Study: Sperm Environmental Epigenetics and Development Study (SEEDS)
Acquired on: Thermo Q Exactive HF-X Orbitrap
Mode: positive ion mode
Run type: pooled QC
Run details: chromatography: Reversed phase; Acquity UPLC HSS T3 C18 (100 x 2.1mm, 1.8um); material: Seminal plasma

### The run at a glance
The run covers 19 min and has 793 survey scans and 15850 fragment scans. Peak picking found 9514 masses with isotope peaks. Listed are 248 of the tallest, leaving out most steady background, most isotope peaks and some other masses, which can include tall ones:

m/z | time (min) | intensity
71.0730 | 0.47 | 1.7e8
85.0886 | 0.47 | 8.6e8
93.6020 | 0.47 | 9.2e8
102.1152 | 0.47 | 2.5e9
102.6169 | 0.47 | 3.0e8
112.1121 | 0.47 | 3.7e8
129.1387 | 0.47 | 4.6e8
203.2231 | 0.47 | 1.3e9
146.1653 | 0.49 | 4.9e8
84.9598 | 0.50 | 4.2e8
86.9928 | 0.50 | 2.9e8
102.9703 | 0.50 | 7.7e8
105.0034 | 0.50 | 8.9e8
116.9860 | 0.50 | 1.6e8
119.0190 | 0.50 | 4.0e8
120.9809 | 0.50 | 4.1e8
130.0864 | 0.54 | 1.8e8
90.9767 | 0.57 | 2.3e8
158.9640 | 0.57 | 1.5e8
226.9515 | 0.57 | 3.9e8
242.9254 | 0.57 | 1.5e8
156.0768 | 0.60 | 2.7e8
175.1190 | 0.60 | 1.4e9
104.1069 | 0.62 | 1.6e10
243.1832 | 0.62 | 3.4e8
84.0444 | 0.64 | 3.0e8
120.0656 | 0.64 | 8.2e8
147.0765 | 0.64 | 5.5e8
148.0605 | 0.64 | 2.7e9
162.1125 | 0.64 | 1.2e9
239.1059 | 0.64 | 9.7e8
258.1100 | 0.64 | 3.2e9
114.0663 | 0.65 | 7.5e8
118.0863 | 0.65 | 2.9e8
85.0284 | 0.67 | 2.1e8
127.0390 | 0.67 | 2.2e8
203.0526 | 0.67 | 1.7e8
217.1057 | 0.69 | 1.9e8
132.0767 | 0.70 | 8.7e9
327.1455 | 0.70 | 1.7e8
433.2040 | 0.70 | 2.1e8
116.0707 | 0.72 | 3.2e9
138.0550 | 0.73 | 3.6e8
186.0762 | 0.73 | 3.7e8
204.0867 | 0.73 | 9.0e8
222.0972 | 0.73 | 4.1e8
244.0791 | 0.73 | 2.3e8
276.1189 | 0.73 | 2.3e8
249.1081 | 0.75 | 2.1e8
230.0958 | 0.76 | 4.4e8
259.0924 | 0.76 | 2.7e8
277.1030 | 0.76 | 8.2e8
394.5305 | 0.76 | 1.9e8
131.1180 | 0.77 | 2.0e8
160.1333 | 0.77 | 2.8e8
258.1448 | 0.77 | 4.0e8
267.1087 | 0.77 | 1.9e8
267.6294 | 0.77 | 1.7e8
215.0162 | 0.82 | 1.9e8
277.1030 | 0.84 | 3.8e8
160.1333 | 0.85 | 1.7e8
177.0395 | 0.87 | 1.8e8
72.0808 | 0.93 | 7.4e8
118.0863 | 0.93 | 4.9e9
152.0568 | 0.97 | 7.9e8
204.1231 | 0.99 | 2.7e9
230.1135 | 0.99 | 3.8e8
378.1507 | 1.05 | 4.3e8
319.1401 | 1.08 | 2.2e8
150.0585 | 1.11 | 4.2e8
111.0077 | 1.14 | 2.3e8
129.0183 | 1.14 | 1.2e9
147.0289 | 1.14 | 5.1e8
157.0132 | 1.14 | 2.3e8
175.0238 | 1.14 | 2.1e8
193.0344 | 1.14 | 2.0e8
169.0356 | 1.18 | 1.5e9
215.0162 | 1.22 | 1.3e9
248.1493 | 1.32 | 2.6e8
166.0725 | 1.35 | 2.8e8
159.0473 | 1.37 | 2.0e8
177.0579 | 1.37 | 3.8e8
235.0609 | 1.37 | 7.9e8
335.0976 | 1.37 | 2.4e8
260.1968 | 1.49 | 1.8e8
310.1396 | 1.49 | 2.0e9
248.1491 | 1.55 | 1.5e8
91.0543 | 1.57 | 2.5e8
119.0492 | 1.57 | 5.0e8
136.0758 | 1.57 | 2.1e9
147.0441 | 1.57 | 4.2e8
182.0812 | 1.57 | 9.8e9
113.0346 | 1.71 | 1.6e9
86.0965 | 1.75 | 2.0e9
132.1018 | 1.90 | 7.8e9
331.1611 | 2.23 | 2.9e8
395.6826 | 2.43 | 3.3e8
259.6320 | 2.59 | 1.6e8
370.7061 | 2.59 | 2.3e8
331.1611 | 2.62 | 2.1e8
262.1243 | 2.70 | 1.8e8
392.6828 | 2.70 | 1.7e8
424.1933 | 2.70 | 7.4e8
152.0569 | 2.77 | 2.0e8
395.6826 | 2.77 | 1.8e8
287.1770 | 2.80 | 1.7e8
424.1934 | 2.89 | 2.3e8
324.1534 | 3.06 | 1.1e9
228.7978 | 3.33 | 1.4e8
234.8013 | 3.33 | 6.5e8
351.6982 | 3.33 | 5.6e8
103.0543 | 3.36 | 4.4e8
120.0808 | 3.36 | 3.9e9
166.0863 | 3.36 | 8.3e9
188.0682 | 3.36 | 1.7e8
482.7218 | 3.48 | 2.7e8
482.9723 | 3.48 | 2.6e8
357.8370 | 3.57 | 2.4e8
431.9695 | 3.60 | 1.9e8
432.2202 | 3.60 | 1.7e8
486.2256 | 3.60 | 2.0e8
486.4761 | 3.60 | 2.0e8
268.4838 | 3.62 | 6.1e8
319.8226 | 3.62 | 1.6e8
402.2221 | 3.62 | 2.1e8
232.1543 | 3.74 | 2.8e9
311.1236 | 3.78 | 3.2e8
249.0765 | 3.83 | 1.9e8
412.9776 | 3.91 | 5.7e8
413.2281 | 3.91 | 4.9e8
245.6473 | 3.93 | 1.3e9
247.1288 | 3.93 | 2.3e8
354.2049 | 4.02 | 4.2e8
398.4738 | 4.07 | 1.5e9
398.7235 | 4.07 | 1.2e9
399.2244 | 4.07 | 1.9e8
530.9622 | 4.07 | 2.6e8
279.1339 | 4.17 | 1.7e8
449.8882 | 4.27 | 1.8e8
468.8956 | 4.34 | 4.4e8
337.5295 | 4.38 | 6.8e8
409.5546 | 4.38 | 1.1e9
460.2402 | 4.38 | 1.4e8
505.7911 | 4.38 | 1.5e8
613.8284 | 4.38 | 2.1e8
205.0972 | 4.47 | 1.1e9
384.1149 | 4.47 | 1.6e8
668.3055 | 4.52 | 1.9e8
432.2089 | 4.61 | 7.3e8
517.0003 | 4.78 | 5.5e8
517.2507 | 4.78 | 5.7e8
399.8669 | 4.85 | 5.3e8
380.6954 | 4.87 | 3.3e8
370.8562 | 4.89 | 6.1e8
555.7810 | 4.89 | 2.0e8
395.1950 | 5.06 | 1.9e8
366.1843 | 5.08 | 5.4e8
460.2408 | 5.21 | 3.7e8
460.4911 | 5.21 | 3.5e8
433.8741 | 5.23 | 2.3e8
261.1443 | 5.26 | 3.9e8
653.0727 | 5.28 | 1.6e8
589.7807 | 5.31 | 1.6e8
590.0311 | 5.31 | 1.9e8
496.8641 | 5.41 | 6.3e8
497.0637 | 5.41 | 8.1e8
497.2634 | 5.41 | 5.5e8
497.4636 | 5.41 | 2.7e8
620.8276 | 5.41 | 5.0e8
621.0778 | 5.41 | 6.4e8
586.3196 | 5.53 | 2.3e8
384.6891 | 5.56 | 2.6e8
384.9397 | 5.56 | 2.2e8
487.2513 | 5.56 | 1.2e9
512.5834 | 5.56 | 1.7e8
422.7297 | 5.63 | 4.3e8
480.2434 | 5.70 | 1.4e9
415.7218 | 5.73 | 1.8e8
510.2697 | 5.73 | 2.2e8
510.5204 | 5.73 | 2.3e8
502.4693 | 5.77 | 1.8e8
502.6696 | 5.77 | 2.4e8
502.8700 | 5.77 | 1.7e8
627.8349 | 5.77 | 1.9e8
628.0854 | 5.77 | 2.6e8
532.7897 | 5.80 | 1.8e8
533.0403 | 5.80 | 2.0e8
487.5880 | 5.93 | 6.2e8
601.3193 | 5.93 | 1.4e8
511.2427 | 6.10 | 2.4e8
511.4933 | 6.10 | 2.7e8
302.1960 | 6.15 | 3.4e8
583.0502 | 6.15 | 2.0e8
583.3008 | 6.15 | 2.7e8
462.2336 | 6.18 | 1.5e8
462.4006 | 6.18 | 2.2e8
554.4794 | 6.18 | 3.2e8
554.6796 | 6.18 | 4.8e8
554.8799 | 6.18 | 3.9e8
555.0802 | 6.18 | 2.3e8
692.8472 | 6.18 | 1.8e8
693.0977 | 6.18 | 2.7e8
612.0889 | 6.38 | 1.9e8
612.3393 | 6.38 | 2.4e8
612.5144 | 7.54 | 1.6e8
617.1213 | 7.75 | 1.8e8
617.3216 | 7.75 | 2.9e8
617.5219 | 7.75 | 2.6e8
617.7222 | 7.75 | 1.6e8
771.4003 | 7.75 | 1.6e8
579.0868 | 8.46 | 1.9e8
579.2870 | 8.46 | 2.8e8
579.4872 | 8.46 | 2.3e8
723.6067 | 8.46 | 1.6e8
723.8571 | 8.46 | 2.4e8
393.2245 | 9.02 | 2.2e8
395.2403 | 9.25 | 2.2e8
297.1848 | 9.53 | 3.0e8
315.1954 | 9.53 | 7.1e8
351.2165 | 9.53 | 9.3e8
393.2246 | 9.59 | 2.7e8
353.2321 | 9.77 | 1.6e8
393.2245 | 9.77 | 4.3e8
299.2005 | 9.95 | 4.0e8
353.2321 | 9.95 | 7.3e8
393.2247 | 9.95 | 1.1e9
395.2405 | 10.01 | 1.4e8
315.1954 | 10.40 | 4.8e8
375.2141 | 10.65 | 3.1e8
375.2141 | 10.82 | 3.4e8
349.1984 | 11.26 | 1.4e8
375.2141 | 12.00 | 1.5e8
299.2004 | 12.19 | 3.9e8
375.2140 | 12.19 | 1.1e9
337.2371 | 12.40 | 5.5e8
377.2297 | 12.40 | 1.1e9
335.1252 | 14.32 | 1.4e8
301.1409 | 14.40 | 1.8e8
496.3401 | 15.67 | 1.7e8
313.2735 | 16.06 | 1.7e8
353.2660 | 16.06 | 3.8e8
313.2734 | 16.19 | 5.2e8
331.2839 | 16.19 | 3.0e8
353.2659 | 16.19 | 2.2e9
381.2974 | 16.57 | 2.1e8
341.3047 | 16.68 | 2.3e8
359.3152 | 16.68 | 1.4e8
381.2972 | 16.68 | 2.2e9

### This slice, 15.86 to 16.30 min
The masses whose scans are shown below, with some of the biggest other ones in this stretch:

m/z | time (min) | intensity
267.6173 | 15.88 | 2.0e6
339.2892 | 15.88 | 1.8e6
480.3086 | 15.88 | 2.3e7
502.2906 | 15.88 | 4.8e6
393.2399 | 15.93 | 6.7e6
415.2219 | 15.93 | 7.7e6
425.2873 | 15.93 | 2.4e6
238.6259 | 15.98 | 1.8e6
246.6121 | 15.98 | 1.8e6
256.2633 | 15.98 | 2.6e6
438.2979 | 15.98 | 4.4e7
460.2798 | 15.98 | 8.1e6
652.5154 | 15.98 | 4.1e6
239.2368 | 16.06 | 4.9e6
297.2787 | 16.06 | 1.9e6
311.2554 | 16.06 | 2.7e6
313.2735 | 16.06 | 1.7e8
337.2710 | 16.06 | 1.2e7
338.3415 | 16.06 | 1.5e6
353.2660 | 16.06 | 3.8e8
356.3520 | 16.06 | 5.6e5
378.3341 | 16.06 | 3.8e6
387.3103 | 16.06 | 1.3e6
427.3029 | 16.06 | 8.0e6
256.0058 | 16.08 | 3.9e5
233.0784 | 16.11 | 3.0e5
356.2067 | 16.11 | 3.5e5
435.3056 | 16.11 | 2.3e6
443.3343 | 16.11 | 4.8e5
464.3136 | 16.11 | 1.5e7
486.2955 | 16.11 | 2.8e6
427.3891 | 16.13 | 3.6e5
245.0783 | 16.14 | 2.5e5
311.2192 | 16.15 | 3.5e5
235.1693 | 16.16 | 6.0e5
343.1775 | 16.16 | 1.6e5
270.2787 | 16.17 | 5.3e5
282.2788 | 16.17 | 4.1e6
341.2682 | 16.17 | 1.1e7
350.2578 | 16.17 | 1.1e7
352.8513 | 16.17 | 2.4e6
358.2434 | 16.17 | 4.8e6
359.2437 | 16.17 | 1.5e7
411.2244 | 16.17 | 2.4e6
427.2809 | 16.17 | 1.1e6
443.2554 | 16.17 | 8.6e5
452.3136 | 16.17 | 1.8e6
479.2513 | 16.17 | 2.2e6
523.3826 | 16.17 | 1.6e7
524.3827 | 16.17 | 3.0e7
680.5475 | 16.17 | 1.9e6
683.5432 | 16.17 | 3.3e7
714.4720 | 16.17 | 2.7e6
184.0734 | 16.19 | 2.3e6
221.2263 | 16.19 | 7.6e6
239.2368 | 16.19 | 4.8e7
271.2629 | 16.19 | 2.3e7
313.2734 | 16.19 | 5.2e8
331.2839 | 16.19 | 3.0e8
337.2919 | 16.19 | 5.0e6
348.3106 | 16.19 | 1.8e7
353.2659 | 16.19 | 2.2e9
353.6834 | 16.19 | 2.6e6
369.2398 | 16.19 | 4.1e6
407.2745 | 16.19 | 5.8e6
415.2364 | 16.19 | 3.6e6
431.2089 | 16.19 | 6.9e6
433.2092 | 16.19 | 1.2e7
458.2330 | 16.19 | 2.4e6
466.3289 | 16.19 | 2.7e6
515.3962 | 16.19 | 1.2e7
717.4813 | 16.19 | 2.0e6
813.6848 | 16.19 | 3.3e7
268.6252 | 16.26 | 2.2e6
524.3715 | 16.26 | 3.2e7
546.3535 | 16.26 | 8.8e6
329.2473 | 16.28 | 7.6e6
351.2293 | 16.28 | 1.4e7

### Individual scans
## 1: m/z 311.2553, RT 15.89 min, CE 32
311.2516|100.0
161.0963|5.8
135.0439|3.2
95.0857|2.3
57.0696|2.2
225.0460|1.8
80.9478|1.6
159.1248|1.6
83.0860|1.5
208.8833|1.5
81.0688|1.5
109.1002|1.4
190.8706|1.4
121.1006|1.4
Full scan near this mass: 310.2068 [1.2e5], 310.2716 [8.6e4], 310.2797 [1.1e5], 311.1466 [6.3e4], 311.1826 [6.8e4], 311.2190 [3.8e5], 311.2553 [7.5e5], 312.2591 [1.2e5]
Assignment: Small ions: 95.0857 C7H11+, 83.0860 C6H11+, 57.0696 C4H9+.

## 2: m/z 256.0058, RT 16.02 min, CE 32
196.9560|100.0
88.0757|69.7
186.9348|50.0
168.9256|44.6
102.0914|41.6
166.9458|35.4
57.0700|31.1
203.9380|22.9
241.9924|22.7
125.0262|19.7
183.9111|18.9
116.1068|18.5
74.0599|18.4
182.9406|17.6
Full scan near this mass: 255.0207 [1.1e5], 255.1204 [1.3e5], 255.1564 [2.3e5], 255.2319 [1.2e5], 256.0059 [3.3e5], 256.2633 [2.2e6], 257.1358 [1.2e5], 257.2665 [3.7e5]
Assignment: No annotation. The spectrum may be mixed.

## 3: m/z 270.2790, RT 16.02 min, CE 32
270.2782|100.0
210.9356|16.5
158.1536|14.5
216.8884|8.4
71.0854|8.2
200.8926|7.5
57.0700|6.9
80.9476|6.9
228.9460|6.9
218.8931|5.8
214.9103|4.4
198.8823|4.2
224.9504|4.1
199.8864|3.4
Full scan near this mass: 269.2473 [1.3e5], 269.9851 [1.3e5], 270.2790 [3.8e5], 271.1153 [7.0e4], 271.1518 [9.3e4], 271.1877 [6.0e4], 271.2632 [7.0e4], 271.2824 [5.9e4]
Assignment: Tentative composition C17H36NO+.

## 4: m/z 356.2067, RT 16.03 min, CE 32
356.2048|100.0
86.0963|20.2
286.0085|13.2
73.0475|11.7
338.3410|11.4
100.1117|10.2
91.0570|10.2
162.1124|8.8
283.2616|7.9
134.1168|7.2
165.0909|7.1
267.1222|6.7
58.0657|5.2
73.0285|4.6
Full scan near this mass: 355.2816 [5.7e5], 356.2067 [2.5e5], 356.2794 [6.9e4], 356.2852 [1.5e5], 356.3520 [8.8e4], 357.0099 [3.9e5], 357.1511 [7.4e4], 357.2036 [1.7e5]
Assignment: Small ions: 162.1124 C7H16NO3+, 100.1117 C6H14N+, 86.0963 C5H12N+, 73.0285 C3H5O2+, 58.0657 C3H8N+. The spectrum may be mixed.

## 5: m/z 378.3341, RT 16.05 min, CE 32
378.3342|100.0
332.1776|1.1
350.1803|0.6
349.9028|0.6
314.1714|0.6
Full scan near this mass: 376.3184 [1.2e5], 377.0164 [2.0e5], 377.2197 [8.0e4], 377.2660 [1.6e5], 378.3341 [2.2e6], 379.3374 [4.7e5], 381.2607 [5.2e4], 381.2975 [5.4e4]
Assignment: Tentative composition C22H45NNaO2+. This ion alone may not settle the call.

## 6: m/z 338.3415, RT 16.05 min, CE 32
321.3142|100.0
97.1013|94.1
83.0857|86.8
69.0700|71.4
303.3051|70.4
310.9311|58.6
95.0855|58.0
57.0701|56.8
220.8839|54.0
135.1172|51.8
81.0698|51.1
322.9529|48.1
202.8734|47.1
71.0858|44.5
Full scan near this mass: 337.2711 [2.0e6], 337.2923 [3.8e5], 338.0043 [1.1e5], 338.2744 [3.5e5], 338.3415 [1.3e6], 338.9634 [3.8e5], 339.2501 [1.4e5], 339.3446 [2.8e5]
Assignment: Ion formula C22H44NO+; adduct and structure open. Confidence 1.00.
Peak assignments: 57.0701: C4H9+ | 69.0700: C5H9+ | 71.0858: C5H11+ | 81.0698: C6H9+ | 83.0857: C6H11+ | 95.0855: C7H11+ | 97.1013: C7H13+ | 135.1172: C10H15+ | 303.3051: C22H39+

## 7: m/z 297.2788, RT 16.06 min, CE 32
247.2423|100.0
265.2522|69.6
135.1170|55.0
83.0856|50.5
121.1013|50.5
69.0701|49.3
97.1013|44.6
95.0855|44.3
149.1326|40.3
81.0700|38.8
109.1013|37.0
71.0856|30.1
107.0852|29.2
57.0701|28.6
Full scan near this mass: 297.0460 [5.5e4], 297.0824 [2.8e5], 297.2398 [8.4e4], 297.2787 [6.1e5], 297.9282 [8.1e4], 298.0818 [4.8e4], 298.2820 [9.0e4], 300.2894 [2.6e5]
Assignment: C19H37O2+; most likely C19H36O2 as [M+H]+. No structure assigned. Confidence 0.82. Likely class: Fatty Acyls.
Peak assignments: 57.0701: C4H9+ | 69.0701: C5H9+ | 71.0856: C5H11+ | 81.0700: C6H9+ | 83.0856: C6H11+ | 95.0855: C7H11+ | 97.1013: C7H13+ | 107.0852: C8H11+ | 109.1013: C8H13+ | 121.1013: C9H13+ | 135.1170: C10H15+ | 149.1326: C11H17+ | 247.2423: C18H31+ | 265.2522: C18H33O+

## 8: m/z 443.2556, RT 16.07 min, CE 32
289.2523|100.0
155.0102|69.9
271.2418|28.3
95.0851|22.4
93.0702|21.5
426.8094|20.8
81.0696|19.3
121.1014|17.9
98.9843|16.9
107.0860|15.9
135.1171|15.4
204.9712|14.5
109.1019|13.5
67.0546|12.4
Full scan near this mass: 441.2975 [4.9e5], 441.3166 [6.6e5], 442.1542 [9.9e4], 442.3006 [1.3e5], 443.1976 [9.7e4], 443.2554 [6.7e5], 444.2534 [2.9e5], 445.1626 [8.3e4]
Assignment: Small ions: 135.1171 C10H15+, 121.1014 C9H13+, 107.0860 C8H11+, 95.0851 C7H11+, 93.0702 C7H9+, 81.0696 C6H9+, 67.0546 C5H7+.

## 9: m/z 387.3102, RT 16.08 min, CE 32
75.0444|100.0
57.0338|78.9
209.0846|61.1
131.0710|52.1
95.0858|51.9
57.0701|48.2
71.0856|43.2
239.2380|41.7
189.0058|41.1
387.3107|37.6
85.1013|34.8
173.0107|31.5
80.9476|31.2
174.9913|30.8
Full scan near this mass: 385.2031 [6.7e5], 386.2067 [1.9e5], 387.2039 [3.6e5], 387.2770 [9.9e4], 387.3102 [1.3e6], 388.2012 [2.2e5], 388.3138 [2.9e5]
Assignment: Tentative composition C22H43O5+. Confidence 0.68.
Peak assignments: 57.0338: C3H5O+ | 57.0701: C4H9+ | 71.0856: C5H11+ | 75.0444: C3H7O2+ | 85.1013: C6H13+ | 95.0858: C7H11+ | 131.0710: C6H11O3+ | 239.2380: C16H31O+ | 387.3107: C22H43O5+ (precursor)

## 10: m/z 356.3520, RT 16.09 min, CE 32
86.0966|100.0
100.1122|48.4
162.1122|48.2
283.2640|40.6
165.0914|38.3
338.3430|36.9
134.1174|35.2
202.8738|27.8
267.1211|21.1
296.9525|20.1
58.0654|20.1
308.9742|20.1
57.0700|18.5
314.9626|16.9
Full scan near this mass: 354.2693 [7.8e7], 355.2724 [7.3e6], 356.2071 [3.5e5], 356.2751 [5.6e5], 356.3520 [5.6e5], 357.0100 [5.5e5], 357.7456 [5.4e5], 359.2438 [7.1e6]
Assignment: Tentative composition C22H46NO2+. Confidence 0.76. The spectrum may be mixed.
Peak assignments: 57.0700: C4H9+ | 58.0654: C3H8N+ | 86.0966: C5H12N+ | 100.1122: C6H14N+ | 134.1174: C6H16NO2+ | 283.2640: C18H35O2+ | 338.3430: C22H44NO+

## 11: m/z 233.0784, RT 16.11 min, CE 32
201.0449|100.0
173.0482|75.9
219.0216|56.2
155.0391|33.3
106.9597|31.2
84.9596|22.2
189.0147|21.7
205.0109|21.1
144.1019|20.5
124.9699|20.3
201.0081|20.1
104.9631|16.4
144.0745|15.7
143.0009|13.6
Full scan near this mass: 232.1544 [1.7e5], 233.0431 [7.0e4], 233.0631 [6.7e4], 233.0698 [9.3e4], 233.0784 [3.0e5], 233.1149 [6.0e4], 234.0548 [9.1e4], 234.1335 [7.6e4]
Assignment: Small ions: 144.1019 C7H14NO2+. The spectrum may be mixed.

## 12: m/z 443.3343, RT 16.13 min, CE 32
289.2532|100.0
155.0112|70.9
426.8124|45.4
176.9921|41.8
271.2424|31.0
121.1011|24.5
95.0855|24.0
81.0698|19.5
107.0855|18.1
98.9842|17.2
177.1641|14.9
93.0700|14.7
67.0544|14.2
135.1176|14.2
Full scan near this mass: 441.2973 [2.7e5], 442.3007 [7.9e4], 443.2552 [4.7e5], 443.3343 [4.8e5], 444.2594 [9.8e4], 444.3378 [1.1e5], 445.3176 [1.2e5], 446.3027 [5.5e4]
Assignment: Small ions: 121.1011 C9H13+, 107.0855 C8H11+, 95.0855 C7H11+, 93.0700 C7H9+, 81.0698 C6H9+, 67.0544 C5H7+.

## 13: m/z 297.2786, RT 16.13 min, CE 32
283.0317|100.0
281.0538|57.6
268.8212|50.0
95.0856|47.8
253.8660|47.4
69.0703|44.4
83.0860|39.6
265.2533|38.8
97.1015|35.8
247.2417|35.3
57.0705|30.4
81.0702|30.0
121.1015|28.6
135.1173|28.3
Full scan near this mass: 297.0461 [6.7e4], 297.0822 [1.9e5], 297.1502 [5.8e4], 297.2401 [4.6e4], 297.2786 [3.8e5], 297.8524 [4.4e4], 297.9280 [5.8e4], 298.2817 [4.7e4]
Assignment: Tentative composition C19H37O2+. Confidence 0.78. The spectrum may be mixed.
Peak assignments: 57.0705: C4H9+ | 69.0703: C5H9+ | 81.0702: C6H9+ | 83.0860: C6H11+ | 95.0856: C7H11+ | 97.1015: C7H13+ | 121.1015: C9H13+ | 135.1173: C10H15+ | 247.2417: C18H31+ | 265.2533: C18H33O+

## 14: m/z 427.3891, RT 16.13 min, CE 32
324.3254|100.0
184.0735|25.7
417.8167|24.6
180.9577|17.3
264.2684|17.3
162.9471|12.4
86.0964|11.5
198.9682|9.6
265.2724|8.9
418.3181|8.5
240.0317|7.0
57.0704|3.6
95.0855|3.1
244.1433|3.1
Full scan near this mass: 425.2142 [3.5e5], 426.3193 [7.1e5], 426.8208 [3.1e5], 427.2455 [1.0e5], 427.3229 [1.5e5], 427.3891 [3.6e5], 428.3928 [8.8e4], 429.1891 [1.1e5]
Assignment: Tentative composition C25H51N2O3+. Confidence 0.75. The spectrum may be mixed.
Peak assignments: 86.0964: C5H12N+ | 264.2684: C18H34N+ | 324.3254: C21H42NO+
Candidates for C25H50N2O3 [M+H]+, with the chance of each: 35% carboxymethyl-dimethyl-[3-(octadecanoylamino)propyl]azanium, CCCCCCCCCCCCCCCCCC(=O)NCCC[N+](C)(C)CC(=O)[O-] | 65% not listed

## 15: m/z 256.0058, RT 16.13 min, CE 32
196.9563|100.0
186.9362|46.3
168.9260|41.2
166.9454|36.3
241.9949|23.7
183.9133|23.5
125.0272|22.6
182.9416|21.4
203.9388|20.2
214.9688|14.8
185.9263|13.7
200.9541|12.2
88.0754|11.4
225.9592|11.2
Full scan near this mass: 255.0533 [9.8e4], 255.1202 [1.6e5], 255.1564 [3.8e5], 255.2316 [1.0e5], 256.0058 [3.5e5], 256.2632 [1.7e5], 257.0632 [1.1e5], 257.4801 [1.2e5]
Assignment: Reads as inorganic or metal-containing ion. Confidence 0.80.

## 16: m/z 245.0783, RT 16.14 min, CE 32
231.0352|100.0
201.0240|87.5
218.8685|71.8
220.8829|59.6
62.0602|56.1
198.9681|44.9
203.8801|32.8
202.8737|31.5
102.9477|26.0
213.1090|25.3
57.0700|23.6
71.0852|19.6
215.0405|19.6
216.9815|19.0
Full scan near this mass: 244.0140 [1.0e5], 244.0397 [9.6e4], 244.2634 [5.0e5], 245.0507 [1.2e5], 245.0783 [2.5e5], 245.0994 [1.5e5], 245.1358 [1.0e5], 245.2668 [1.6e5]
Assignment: Small ions: 71.0852 C5H11+, 62.0602 C2H8NO+, 57.0700 C4H9+. The spectrum may be mixed.

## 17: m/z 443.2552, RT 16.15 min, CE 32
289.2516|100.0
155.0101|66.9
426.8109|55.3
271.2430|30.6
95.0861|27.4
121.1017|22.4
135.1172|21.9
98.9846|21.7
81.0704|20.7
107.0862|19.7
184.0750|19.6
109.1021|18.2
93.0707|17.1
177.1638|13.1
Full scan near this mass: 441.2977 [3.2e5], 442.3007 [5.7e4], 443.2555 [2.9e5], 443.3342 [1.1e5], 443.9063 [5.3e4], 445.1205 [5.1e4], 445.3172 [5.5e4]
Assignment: Small ions: 135.1172 C10H15+, 121.1017 C9H13+, 95.0861 C7H11+, 81.0704 C6H9+.

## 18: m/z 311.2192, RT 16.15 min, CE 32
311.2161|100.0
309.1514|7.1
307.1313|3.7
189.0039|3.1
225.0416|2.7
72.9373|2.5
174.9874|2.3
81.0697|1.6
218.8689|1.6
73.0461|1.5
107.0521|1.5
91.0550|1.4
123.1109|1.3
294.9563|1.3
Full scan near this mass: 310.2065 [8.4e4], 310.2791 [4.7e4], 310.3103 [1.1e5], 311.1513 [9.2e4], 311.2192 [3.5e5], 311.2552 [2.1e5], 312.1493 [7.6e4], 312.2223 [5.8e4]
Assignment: Reads as siloxane background ion. A better scan would help confirm this. Confidence 0.93.

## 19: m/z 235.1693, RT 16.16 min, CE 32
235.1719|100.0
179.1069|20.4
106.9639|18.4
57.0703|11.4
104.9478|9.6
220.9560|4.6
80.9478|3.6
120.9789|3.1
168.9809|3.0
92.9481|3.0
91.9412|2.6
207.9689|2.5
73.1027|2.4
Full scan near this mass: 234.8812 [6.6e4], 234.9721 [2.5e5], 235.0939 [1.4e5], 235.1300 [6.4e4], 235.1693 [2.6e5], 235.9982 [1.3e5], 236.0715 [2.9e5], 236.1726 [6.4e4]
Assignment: Losses from the precursor: C4H8 to 179.1069. Small ions: 57.0703 C4H9+. The spectrum may be mixed.

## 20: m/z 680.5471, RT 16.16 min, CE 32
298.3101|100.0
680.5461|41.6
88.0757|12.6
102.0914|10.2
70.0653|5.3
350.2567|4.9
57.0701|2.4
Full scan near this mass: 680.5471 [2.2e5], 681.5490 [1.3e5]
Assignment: Formula candidates: C40H74NO7+ 0.75. The first would be C40H73NO7 as [M+H]+. If C40H74NO7+: assigned ions: 298.3101 C19H40NO+, 102.0914 C5H12NO+, 88.0757 C4H10NO+, 70.0653 C4H8N+.

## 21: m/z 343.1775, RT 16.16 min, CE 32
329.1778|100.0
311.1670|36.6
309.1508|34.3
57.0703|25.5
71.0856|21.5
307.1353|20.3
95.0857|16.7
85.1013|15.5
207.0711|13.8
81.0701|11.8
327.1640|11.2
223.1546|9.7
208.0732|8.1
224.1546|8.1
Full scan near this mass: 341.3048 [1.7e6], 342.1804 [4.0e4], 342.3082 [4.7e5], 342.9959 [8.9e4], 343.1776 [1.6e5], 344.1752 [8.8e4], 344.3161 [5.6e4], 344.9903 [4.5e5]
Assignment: Small ions: 95.0857 C7H11+, 85.1013 C6H13+, 81.0701 C6H9+, 71.0856 C5H11+, 57.0703 C4H9+.

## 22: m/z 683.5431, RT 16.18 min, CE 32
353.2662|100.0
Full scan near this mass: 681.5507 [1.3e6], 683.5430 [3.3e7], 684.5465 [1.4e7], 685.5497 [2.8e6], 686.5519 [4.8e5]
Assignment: Tentative composition C38H76NaO8+. A better scan would help confirm this. Confidence 0.80.
Peak assignments: 353.2662: C19H38NaO4+

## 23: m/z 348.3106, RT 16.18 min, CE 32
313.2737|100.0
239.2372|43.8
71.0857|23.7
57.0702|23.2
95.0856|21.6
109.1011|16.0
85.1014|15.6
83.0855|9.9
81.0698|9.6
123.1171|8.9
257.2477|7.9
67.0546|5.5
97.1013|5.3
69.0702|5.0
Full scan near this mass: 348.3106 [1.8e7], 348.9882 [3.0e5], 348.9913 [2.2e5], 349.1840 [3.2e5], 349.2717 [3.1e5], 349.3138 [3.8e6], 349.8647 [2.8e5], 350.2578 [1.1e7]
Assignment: MG 16:0, C19H38O4, [M+NH4]+ (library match). Belongs to monoacylglycerol.
Peak assignments: 71.0857: C5H11+ | 81.0698: C6H9+ | 83.0855: C6H11+ | 85.1014: C6H13+ | 95.0856: C7H11+ | 97.1013: C7H13+ | 109.1011: C8H13+ | 123.1171: C9H15+ | 239.2372: C16H31O+ | 257.2477: C16H33O2+ | 313.2737: C19H37O3+

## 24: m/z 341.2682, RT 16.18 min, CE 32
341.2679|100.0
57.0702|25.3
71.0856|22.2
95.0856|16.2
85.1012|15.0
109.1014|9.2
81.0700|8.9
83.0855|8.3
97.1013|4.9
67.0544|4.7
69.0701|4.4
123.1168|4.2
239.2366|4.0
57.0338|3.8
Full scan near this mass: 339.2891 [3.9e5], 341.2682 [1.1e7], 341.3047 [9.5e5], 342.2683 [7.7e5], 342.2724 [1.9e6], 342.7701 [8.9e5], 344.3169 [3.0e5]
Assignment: Tentative composition C20H37O4+. This spectrum alone may not be enough to confirm it. Confidence 0.67.
Peak assignments: 57.0338: C3H5O+ | 57.0702: C4H9+ | 67.0544: C5H7+ | 69.0701: C5H9+ | 71.0856: C5H11+ | 81.0700: C6H9+ | 83.0855: C6H11+ | 85.1012: C6H13+ | 95.0856: C7H11+ | 97.1013: C7H13+ | 109.1014: C8H13+ | 123.1168: C9H15+ | 239.2366: C16H31O+ | 341.2679: C20H37O4+ (precursor)

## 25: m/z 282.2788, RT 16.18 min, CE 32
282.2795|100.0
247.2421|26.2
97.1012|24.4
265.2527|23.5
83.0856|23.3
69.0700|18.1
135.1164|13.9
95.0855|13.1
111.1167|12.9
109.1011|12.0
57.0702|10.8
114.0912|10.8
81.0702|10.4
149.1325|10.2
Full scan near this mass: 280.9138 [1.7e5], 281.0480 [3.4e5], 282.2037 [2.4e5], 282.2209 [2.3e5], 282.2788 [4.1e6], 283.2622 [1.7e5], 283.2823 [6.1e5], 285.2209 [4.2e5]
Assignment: A weak lead: FA 18:1 amide, C18H35NO, [M+H]+. Confidence 0.51.
Peak assignments: 57.0702: C4H9+ | 69.0700: C5H9+ | 81.0702: C6H9+ | 83.0856: C6H11+ | 95.0855: C7H11+ | 97.1012: C7H13+ | 109.1011: C8H13+ | 111.1167: C8H15+ | 114.0912: C6H12NO+ | 135.1164: C10H15+ | 149.1325: C11H17+ | 247.2421: C18H31+ | 265.2527: C18H33O+ | 282.2795: C18H36NO+ (precursor)

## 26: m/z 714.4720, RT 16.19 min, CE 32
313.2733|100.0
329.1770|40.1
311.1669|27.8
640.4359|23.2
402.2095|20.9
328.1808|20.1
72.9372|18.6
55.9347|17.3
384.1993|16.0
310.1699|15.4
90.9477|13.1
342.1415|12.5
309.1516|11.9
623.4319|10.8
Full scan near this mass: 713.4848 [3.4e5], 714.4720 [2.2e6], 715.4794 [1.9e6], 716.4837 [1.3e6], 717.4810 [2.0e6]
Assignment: Unknown.

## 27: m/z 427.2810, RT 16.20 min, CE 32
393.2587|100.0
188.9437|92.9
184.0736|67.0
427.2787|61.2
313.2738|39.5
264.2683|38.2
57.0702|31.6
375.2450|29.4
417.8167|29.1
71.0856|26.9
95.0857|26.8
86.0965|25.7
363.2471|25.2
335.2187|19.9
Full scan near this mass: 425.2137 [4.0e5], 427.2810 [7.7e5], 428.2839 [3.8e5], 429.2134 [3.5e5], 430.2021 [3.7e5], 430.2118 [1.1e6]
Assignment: Small ions: 95.0857 C7H11+, 86.0965 C5H12N+, 71.0856 C5H11+, 57.0702 C4H9+.

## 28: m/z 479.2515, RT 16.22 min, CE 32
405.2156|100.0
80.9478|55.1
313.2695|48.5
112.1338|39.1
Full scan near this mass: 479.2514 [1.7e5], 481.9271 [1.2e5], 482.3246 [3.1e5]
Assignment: Tentative composition C26H36N2NaO5+.

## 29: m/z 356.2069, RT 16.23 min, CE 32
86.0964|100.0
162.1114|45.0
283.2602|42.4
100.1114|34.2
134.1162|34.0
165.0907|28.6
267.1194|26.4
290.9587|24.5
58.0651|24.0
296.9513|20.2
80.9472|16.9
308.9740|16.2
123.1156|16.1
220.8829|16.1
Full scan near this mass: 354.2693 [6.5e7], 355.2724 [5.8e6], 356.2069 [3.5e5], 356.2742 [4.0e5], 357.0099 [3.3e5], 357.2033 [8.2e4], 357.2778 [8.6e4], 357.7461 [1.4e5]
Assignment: Small ions: 86.0964 C5H12N+, 58.0651 C3H8N+. The spectrum may be mixed.

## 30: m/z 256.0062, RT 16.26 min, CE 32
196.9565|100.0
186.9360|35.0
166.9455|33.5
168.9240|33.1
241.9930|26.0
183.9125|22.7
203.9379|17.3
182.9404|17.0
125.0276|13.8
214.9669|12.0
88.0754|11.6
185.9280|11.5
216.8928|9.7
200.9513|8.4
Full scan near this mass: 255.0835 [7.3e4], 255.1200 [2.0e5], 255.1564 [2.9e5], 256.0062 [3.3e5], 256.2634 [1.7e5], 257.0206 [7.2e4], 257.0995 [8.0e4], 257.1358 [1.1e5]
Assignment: Reads as inorganic or metal-containing ion. Confidence 0.80.

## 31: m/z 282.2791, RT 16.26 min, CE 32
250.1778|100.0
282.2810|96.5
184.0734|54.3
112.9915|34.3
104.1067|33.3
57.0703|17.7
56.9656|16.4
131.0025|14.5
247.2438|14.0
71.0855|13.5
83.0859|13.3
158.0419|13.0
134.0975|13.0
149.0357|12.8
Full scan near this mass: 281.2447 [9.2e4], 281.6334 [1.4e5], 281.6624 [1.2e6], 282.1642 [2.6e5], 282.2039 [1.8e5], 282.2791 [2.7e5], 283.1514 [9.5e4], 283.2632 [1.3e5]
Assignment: Small ions: 104.1067 C5H14NO+, 83.0859 C6H11+, 71.0855 C5H11+, 57.0703 C4H9+. The spectrum may be mixed.

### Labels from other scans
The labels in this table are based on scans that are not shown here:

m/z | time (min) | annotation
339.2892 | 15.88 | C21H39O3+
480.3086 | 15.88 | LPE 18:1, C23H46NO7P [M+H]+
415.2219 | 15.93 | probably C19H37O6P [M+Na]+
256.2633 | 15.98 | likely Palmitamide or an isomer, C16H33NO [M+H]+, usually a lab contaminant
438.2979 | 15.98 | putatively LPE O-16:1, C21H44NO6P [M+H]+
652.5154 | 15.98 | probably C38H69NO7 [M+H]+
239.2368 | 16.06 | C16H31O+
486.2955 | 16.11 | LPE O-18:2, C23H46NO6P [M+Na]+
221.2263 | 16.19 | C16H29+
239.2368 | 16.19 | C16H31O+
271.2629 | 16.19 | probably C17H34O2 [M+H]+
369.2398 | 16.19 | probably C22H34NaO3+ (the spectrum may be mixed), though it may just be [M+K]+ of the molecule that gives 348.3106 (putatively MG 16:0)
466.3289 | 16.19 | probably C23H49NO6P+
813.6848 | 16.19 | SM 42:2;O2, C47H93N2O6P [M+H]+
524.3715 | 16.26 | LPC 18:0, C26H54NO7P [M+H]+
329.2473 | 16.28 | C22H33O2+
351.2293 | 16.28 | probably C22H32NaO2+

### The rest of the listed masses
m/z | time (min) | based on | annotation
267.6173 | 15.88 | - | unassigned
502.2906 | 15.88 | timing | probably [M+Na]+ of the molecule that gives 480.3086 (LPE 18:1)
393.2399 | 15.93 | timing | probably [M+H]+ of the molecule that gives 415.2219 (C19H37O6P)
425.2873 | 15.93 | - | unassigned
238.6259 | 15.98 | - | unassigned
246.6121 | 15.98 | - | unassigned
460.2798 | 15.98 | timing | probably [M+Na]+ of the molecule that gives 438.2979 (putatively LPE O-16:1)
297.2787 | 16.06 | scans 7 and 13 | probably C19H36O2 [M+H]+
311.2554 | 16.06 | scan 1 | unassigned
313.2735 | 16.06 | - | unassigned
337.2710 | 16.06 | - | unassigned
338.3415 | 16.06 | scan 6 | C22H44NO+
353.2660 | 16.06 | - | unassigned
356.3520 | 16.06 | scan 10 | tentatively C22H46NO2+ (the spectrum may be mixed)
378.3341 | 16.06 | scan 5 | tentatively C22H45NNaO2+
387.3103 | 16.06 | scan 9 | tentatively C22H43O5+
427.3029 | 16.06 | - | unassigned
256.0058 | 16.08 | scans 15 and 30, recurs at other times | probably an inorganic or metal-containing ion (perhaps background, or a peak's tail)
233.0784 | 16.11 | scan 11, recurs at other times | unassigned (perhaps background, or a peak's tail)
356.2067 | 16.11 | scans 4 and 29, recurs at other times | unassigned (perhaps background, or a peak's tail)
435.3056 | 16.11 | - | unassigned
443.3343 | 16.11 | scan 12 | unassigned
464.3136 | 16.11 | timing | probably [M+H]+ of the molecule that gives 486.2955 (LPE O-18:2)
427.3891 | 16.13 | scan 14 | tentatively C25H51N2O3+ (the spectrum may be mixed)
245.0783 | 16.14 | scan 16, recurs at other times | unassigned (perhaps background, or a peak's tail)
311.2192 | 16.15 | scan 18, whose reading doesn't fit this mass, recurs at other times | unassigned (perhaps background, or a peak's tail)
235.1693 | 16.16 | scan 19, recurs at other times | unassigned (perhaps background, or a peak's tail)
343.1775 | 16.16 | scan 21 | unassigned
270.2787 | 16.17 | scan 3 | tentatively C17H36NO+
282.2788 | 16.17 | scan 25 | tentatively FA 18:1 amide, C18H35NO [M+H]+, usually a lab contaminant
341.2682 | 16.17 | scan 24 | tentatively C20H37O4+
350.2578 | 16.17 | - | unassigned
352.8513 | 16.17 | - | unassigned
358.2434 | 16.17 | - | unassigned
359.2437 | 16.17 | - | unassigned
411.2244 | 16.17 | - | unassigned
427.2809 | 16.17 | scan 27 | unassigned
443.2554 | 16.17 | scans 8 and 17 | unassigned
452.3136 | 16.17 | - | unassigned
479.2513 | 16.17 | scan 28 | tentatively C26H36N2NaO5+
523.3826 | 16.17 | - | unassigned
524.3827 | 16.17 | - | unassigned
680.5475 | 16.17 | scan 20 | unassigned
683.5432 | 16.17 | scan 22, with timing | probably [2M+Na]+ of the molecule that gives 348.3106 (putatively MG 16:0)
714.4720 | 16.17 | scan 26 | unassigned
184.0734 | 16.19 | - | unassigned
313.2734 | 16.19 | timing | probably [M+H-H2O]+ of the molecule that gives 348.3106 (putatively MG 16:0)
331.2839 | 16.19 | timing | probably [M+H]+ of the molecule that gives 348.3106 (putatively MG 16:0)
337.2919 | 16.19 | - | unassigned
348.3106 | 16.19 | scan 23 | putatively MG 16:0, C19H38O4 [M+NH4]+
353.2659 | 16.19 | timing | probably [M+Na]+ of the molecule that gives 348.3106 (putatively MG 16:0)
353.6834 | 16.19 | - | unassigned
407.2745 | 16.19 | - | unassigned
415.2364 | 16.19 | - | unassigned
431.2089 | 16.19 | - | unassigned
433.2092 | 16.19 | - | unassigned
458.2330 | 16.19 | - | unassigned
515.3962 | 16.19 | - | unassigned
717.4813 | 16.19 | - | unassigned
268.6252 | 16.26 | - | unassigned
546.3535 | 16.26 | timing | probably [M+Na]+ of the molecule that gives 524.3715 (LPC 18:0)

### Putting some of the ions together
- At 15.88 min, 2 masses probably come from one molecule, LPE 18:1 (C23H46NO7P): 480.3086 [M+H]+ and 502.2906 [M+Na]+.
- At 15.93 min, 2 masses probably come from one molecule, C19H37O6P: 415.2219 [M+Na]+ and 393.2399 [M+H]+.
- At 15.98 min, 2 masses probably come from one molecule, putatively LPE O-16:1 (C21H44NO6P): 438.2979 [M+H]+ and 460.2798 [M+Na]+.
- At 16.11 min, 2 masses probably come from one molecule, LPE O-18:2 (C23H46NO6P): 486.2955 [M+Na]+ and 464.3136 [M+H]+.
- At 16.19 min, 5 masses probably come from one molecule, putatively MG 16:0 (C19H38O4): 348.3106 [M+NH4]+, 331.2839 [M+H]+, 353.2659 [M+Na]+, 313.2734 [M+H-H2O]+ and 683.5432 [2M+Na]+.
- At 16.26 min, 2 masses probably come from one molecule, LPC 18:0 (C26H54NO7P): 524.3715 [M+H]+ and 546.3535 [M+Na]+.